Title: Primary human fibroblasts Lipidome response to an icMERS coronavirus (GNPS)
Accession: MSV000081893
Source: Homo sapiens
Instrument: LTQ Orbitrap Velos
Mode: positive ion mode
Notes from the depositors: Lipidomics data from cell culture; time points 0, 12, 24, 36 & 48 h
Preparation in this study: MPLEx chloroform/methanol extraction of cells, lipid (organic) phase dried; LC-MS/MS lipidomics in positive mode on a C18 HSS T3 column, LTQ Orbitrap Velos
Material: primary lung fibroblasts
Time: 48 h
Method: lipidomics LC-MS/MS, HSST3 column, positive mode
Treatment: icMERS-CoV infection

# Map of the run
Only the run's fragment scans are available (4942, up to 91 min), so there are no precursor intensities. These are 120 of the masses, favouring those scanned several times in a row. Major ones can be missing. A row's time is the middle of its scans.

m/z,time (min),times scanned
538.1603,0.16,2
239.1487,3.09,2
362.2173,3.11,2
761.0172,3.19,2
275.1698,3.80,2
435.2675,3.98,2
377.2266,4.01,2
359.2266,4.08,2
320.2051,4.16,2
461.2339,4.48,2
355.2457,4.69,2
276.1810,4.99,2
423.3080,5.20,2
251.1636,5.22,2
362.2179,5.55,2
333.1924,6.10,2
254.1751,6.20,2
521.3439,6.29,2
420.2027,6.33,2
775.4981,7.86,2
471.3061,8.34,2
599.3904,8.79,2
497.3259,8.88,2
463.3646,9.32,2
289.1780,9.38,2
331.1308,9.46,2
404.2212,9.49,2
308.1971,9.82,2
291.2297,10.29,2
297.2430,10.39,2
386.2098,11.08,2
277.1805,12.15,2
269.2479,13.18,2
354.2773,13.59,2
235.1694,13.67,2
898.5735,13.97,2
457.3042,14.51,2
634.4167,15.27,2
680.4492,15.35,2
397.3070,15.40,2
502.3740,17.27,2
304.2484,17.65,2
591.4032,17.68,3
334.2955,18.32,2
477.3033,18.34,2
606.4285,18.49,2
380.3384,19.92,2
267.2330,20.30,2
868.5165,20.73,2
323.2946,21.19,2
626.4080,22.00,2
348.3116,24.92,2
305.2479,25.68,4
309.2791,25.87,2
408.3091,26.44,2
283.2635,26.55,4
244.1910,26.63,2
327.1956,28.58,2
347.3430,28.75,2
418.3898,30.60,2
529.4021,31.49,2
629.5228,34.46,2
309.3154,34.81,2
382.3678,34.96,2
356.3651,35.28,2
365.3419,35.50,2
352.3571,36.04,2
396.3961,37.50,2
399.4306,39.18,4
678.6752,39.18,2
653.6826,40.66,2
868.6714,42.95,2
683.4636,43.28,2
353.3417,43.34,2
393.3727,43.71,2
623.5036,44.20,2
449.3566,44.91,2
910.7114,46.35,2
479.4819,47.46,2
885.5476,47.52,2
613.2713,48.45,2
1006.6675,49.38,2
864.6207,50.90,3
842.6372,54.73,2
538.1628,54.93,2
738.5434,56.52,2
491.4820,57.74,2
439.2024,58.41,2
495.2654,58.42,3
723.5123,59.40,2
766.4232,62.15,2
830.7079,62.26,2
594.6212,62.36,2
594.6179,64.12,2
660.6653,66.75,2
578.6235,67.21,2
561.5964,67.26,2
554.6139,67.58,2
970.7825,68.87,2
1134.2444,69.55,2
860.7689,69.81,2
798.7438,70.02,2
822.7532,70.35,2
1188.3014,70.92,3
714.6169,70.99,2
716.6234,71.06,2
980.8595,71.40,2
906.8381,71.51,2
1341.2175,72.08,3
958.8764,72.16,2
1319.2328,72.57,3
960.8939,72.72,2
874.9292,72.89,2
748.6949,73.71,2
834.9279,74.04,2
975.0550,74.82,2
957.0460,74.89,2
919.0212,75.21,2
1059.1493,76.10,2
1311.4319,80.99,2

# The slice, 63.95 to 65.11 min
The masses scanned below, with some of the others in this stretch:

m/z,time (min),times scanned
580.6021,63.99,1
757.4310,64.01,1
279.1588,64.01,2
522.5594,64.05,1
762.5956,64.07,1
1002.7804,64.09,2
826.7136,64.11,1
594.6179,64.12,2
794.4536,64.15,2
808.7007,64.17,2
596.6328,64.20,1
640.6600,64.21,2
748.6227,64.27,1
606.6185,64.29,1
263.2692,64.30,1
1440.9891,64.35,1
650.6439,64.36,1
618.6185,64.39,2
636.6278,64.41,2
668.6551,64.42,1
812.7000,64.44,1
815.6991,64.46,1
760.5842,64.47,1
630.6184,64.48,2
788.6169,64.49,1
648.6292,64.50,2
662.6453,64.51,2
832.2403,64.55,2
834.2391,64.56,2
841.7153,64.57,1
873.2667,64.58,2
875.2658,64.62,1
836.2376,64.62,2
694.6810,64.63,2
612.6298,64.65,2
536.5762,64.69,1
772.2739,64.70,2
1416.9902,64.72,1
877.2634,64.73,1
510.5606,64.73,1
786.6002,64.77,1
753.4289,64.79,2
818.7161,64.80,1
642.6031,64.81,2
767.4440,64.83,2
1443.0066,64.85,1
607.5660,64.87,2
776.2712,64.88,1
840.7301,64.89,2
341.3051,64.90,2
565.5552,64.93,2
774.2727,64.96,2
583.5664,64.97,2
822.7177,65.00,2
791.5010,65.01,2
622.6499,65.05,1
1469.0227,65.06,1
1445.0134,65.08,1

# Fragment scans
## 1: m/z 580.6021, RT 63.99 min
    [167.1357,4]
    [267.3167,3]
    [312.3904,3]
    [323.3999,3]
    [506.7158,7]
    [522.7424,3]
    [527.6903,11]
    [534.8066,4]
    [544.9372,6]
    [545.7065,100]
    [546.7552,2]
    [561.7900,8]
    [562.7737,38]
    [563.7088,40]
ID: Tentative composition C38H78NO2+. This scan alone may not settle the call.

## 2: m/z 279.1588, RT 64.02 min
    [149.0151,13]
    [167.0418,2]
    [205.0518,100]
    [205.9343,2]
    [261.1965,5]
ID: The ion is C16H23O4+. This scan alone may not settle the call. Much of the strong signal is not assigned to this ion.

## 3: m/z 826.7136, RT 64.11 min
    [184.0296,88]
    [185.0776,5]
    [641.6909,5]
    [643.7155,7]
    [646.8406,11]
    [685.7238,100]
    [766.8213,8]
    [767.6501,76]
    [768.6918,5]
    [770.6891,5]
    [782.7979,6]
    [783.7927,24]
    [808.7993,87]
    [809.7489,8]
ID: Assigned product ions: 770.6891 C46H92NO7+, 685.7238 C48H93O+, 643.7155 C46H91+. A weak lead: HexCer 43:0;O3, C49H97NO9, [M+H-H2O]+.

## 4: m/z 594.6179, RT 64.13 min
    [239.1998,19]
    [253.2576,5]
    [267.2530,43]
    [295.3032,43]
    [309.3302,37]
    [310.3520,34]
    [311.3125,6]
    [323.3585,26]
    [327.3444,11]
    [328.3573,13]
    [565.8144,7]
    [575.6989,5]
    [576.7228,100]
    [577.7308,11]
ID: Peaks explained: 328.3573 C21H46NO+, 239.1998 C15H27O2+. Tentative composition C39H80NO2+.

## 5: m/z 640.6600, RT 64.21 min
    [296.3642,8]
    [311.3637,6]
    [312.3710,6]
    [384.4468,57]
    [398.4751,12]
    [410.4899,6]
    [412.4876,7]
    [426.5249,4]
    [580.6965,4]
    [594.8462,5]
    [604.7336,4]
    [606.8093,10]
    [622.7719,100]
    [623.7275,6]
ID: Tentative composition C41H86NO3+. This scan alone may not settle the call. Much of the strong signal is not assigned to this ion.

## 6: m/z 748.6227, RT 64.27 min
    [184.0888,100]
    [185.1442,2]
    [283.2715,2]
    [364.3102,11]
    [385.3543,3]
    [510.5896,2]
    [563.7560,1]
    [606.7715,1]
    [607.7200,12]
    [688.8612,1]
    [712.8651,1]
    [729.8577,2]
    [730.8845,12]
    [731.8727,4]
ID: Probably PC O-34:0, C42H86NO7P, as [M+H]+. This scan alone may not settle the call. Estimated probability 0.85.

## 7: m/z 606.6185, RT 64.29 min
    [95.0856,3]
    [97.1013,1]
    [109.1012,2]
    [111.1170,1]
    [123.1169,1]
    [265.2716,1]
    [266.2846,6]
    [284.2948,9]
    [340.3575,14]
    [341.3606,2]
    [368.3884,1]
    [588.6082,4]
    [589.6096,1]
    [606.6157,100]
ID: Fragments: 340.3575 C22H46NO+, 284.2948 C18H38NO+. A weak lead: Cer 40:0;O2, C40H81NO3, [M+H-H2O]+. Estimated probability 0.61.

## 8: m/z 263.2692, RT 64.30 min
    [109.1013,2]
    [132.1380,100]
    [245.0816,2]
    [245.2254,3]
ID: Tentative composition C14H35N2O2+. This scan alone may not settle the call. Estimated probability 0.73.

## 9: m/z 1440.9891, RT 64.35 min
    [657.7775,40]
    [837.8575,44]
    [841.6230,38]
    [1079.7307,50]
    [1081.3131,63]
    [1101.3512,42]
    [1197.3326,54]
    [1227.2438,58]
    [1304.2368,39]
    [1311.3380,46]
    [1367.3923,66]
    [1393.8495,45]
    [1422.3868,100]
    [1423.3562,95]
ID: Tentative composition C79H144NO17P2+. Much of the strong signal is not assigned to this ion.

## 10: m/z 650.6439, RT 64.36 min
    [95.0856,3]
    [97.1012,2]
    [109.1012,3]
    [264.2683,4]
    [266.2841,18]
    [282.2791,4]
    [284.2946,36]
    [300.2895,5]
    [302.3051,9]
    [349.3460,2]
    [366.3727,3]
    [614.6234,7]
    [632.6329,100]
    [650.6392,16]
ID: The ion is C42H84NO3+. Estimated probability 1.00.

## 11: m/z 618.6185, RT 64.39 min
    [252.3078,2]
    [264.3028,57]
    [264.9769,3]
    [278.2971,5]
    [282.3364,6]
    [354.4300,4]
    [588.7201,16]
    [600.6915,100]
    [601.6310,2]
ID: The ion is C41H80NO2+. This scan alone may not settle the call. Much of the strong signal is not assigned to this ion.

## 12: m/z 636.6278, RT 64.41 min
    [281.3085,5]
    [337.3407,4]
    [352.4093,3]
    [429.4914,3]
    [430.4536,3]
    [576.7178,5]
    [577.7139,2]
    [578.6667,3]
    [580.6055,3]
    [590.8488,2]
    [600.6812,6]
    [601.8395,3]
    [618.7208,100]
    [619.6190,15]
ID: The ion is C41H82NO3+. This scan alone may not settle the call.

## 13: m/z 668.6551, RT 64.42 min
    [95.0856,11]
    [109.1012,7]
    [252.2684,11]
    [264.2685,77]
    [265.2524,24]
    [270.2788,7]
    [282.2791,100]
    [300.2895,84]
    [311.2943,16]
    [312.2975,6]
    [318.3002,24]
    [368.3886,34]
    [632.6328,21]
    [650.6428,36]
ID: A weak lead: Cer 42:0;O3, C42H85NO4, [M+H]+. Estimated probability 0.70.

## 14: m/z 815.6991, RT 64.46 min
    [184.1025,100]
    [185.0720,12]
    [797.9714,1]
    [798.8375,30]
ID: Tentative composition C47H96N2O6P+. This scan alone may not settle the call.

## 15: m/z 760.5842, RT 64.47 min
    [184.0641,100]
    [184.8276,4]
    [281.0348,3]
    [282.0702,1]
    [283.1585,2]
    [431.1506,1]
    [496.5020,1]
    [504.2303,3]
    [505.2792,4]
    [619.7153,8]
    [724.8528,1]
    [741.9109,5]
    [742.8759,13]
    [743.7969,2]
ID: The ion is C42H83NO8P+. This scan alone may not settle the call. Estimated probability 0.95.

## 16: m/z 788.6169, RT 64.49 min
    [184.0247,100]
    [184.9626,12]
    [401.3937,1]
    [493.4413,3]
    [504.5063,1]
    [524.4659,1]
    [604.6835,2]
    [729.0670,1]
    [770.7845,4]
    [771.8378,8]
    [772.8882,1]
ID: Probably PC 36:1, C44H86NO8P, as [M+H]+. Estimated probability 0.74.

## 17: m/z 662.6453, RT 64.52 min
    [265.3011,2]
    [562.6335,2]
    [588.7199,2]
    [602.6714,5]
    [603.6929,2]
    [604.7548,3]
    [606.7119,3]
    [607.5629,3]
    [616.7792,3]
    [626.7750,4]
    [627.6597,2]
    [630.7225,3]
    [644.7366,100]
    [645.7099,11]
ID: The ion is C43H84NO3+. This scan alone may not settle the call.

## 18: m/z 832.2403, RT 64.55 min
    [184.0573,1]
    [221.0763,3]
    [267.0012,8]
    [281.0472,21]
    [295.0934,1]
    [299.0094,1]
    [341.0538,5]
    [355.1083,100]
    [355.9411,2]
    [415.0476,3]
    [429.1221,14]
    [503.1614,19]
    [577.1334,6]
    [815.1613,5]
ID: Likely siloxane background ion. This scan alone may not settle the call. Estimated probability 0.93.

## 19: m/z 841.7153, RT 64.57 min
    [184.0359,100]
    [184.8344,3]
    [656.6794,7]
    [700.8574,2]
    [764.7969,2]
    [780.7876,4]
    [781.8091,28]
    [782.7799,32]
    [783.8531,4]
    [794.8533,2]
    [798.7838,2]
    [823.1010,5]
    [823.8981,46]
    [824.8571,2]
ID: A weak lead: SM 44:1;O3, C49H99N2O7P, [M+H-H2O]+.

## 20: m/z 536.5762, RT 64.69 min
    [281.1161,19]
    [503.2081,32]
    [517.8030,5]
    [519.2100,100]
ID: Tentative composition C36H74NO+. This scan alone may not settle the call.

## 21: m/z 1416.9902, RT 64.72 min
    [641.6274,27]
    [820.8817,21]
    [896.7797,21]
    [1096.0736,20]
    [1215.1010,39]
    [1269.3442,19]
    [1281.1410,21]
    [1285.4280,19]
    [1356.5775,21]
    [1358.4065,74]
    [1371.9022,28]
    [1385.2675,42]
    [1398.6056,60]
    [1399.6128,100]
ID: Tentative composition C77H144NO17P2+. Much of the strong signal is not assigned to this ion.

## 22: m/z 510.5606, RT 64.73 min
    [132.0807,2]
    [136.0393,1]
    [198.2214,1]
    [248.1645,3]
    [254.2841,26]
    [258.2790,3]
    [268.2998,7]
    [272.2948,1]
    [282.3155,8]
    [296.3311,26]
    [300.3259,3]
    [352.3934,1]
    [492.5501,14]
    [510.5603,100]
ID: Peaks explained: 296.3311 C20H42N+, 254.2841 C17H36N+. C34H72NO+; most likely C34H71NO as [M+H]+. No structure assigned. Estimated probability 0.96. Likely class: Organonitrogen compounds.

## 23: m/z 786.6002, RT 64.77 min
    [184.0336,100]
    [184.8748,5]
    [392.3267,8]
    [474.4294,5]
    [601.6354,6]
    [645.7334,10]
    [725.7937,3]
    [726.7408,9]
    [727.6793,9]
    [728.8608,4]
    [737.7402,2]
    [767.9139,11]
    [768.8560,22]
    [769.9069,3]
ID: Assigned ions: 474.4294 C31H56NO2+, 392.3267 C21H47NO3P+. Tentative composition C44H85NO8P+.

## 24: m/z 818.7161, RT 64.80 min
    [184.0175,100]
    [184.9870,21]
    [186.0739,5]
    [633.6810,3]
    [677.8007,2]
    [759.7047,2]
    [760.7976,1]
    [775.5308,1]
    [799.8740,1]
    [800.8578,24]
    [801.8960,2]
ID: Tentative composition C47H98N2O6P+. The selected precursor is its M+1 isotope peak.

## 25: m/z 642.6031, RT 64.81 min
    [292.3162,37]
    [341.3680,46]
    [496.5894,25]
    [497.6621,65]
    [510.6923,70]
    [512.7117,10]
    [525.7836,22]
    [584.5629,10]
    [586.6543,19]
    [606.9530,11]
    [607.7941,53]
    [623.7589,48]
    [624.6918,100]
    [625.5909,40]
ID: Tentative composition C39H80NO5+.

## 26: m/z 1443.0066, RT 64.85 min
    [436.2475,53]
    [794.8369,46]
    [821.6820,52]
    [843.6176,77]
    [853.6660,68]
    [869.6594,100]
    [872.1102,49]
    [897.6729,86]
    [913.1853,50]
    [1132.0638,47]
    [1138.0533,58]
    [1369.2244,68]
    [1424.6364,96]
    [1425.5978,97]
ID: Tentative composition C79H146NO17P2+. Much of the strong signal is not assigned to this ion.

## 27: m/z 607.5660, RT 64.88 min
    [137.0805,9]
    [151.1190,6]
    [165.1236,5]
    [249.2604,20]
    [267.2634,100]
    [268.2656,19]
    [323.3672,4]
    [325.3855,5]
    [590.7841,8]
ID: The ion is C39H75O4+. This scan alone may not settle the call.

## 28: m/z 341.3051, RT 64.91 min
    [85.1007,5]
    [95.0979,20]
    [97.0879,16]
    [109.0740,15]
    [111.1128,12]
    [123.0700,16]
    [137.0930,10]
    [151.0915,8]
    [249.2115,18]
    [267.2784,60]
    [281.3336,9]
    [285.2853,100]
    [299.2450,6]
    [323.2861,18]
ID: The ion is C21H41O3+. This scan alone may not settle the call.

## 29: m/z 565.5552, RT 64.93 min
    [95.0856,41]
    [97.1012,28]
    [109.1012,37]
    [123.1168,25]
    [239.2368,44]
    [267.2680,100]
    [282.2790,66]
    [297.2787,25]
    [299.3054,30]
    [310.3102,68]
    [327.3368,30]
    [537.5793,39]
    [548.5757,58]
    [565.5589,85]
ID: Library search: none. No formula scored well. Low-mass fragments fit 123.1168 C9H15+, 109.1012 C8H13+, 97.1012 C7H13+, 95.0856 C7H11+.

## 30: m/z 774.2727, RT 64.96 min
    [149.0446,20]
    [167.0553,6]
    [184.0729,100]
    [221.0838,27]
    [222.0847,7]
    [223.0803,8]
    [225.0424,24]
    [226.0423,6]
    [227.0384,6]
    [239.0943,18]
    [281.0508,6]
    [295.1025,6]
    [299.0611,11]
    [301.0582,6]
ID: Likely siloxane background ion. Estimated probability 0.95.

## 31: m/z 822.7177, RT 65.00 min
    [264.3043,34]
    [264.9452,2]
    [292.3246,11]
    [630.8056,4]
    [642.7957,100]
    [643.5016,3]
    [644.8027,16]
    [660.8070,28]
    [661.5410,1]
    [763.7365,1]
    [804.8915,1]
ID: The ion is C50H96NO7+. This scan alone may not settle the call. Much of the strong signal is not assigned to this ion.

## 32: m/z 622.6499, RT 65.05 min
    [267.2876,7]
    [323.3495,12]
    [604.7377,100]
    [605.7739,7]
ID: Tentative composition C41H84NO2+.

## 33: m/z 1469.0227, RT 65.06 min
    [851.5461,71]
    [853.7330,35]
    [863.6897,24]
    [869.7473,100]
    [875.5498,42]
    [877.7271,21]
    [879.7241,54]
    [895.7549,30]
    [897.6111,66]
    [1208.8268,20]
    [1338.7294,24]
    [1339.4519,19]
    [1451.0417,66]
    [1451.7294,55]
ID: Tentative composition C81H148NO17P2+. Much of the strong signal is not assigned to this ion.

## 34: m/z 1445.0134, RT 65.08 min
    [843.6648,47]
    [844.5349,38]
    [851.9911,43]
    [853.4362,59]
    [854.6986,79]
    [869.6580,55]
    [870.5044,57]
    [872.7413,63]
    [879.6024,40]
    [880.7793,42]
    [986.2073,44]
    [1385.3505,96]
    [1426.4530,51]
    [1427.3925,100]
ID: Tentative composition C79H146NO17P2+. The selected precursor is its M+2 isotope peak.

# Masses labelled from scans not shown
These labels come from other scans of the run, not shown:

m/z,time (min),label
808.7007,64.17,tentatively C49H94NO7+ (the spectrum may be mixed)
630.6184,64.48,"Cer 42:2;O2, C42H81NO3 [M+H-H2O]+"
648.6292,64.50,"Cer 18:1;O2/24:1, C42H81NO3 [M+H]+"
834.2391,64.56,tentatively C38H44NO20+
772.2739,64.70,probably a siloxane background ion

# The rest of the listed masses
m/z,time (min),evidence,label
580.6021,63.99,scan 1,tentatively C38H78NO2+
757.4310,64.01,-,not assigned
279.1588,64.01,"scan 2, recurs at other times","probably C16H23O4+ (the spectrum may be mixed) (perhaps background, or a peak's tail)"
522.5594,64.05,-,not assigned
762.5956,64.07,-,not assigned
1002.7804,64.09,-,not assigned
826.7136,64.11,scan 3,"tentatively HexCer 43:0;O3, C49H97NO9 [M+H-H2O]+"
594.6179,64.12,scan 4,tentatively C39H80NO2+
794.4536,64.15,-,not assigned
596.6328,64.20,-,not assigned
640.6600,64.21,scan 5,tentatively C41H86NO3+ (the spectrum may be mixed)
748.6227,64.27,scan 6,"likely PC O-34:0, C42H86NO7P [M+H]+"
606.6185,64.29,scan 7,"tentatively Cer 40:0;O2, C40H81NO3 [M+H-H2O]+"
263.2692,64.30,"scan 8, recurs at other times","tentatively C14H35N2O2+ (perhaps background, or a peak's tail)"
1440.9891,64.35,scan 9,tentatively C79H144NO17P2+ (the spectrum may be mixed)
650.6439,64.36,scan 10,C42H84NO3+
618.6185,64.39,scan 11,probably C41H80NO2+ (the spectrum may be mixed)
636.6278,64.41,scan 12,probably C41H82NO3+
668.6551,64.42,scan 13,"tentatively Cer 42:0;O3, C42H85NO4 [M+H]+"
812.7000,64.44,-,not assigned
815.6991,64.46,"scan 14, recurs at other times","tentatively C47H96N2O6P+ (perhaps background, or a peak's tail)"
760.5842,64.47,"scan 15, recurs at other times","probably C42H83NO8P+ (perhaps background, or a peak's tail)"
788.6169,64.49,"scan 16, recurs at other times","likely PC 36:1, C44H86NO8P [M+H]+ (perhaps background, or a peak's tail)"
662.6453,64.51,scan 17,probably C43H84NO3+
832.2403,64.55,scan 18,probably a siloxane background ion
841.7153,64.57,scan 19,"tentatively SM 44:1;O3, C49H99N2O7P [M+H-H2O]+"
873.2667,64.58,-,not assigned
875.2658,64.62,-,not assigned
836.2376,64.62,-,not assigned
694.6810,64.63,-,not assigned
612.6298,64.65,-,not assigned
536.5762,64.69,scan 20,tentatively C36H74NO+
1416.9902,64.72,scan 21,tentatively C77H144NO17P2+ (the spectrum may be mixed)
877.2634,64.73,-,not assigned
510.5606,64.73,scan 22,probably C34H71NO [M+H]+
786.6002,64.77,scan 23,tentatively C44H85NO8P+
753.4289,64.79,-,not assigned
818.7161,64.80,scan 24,perhaps an isotope peak of C47H98N2O6P+
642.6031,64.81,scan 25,tentatively C39H80NO5+
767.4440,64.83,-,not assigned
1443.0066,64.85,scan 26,tentatively C79H146NO17P2+ (the spectrum may be mixed)
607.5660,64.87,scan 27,probably C39H75O4+
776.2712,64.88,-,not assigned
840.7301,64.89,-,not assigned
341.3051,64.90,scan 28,probably C21H41O3+
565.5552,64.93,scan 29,not assigned
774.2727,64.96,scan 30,probably a siloxane background ion
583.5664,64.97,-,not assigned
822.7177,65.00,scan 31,probably C50H96NO7+ (the spectrum may be mixed)
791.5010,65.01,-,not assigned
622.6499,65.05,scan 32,tentatively C41H84NO2+
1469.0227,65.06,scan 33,tentatively C81H148NO17P2+ (the spectrum may be mixed)
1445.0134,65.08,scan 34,perhaps an isotope peak of C79H146NO17P2+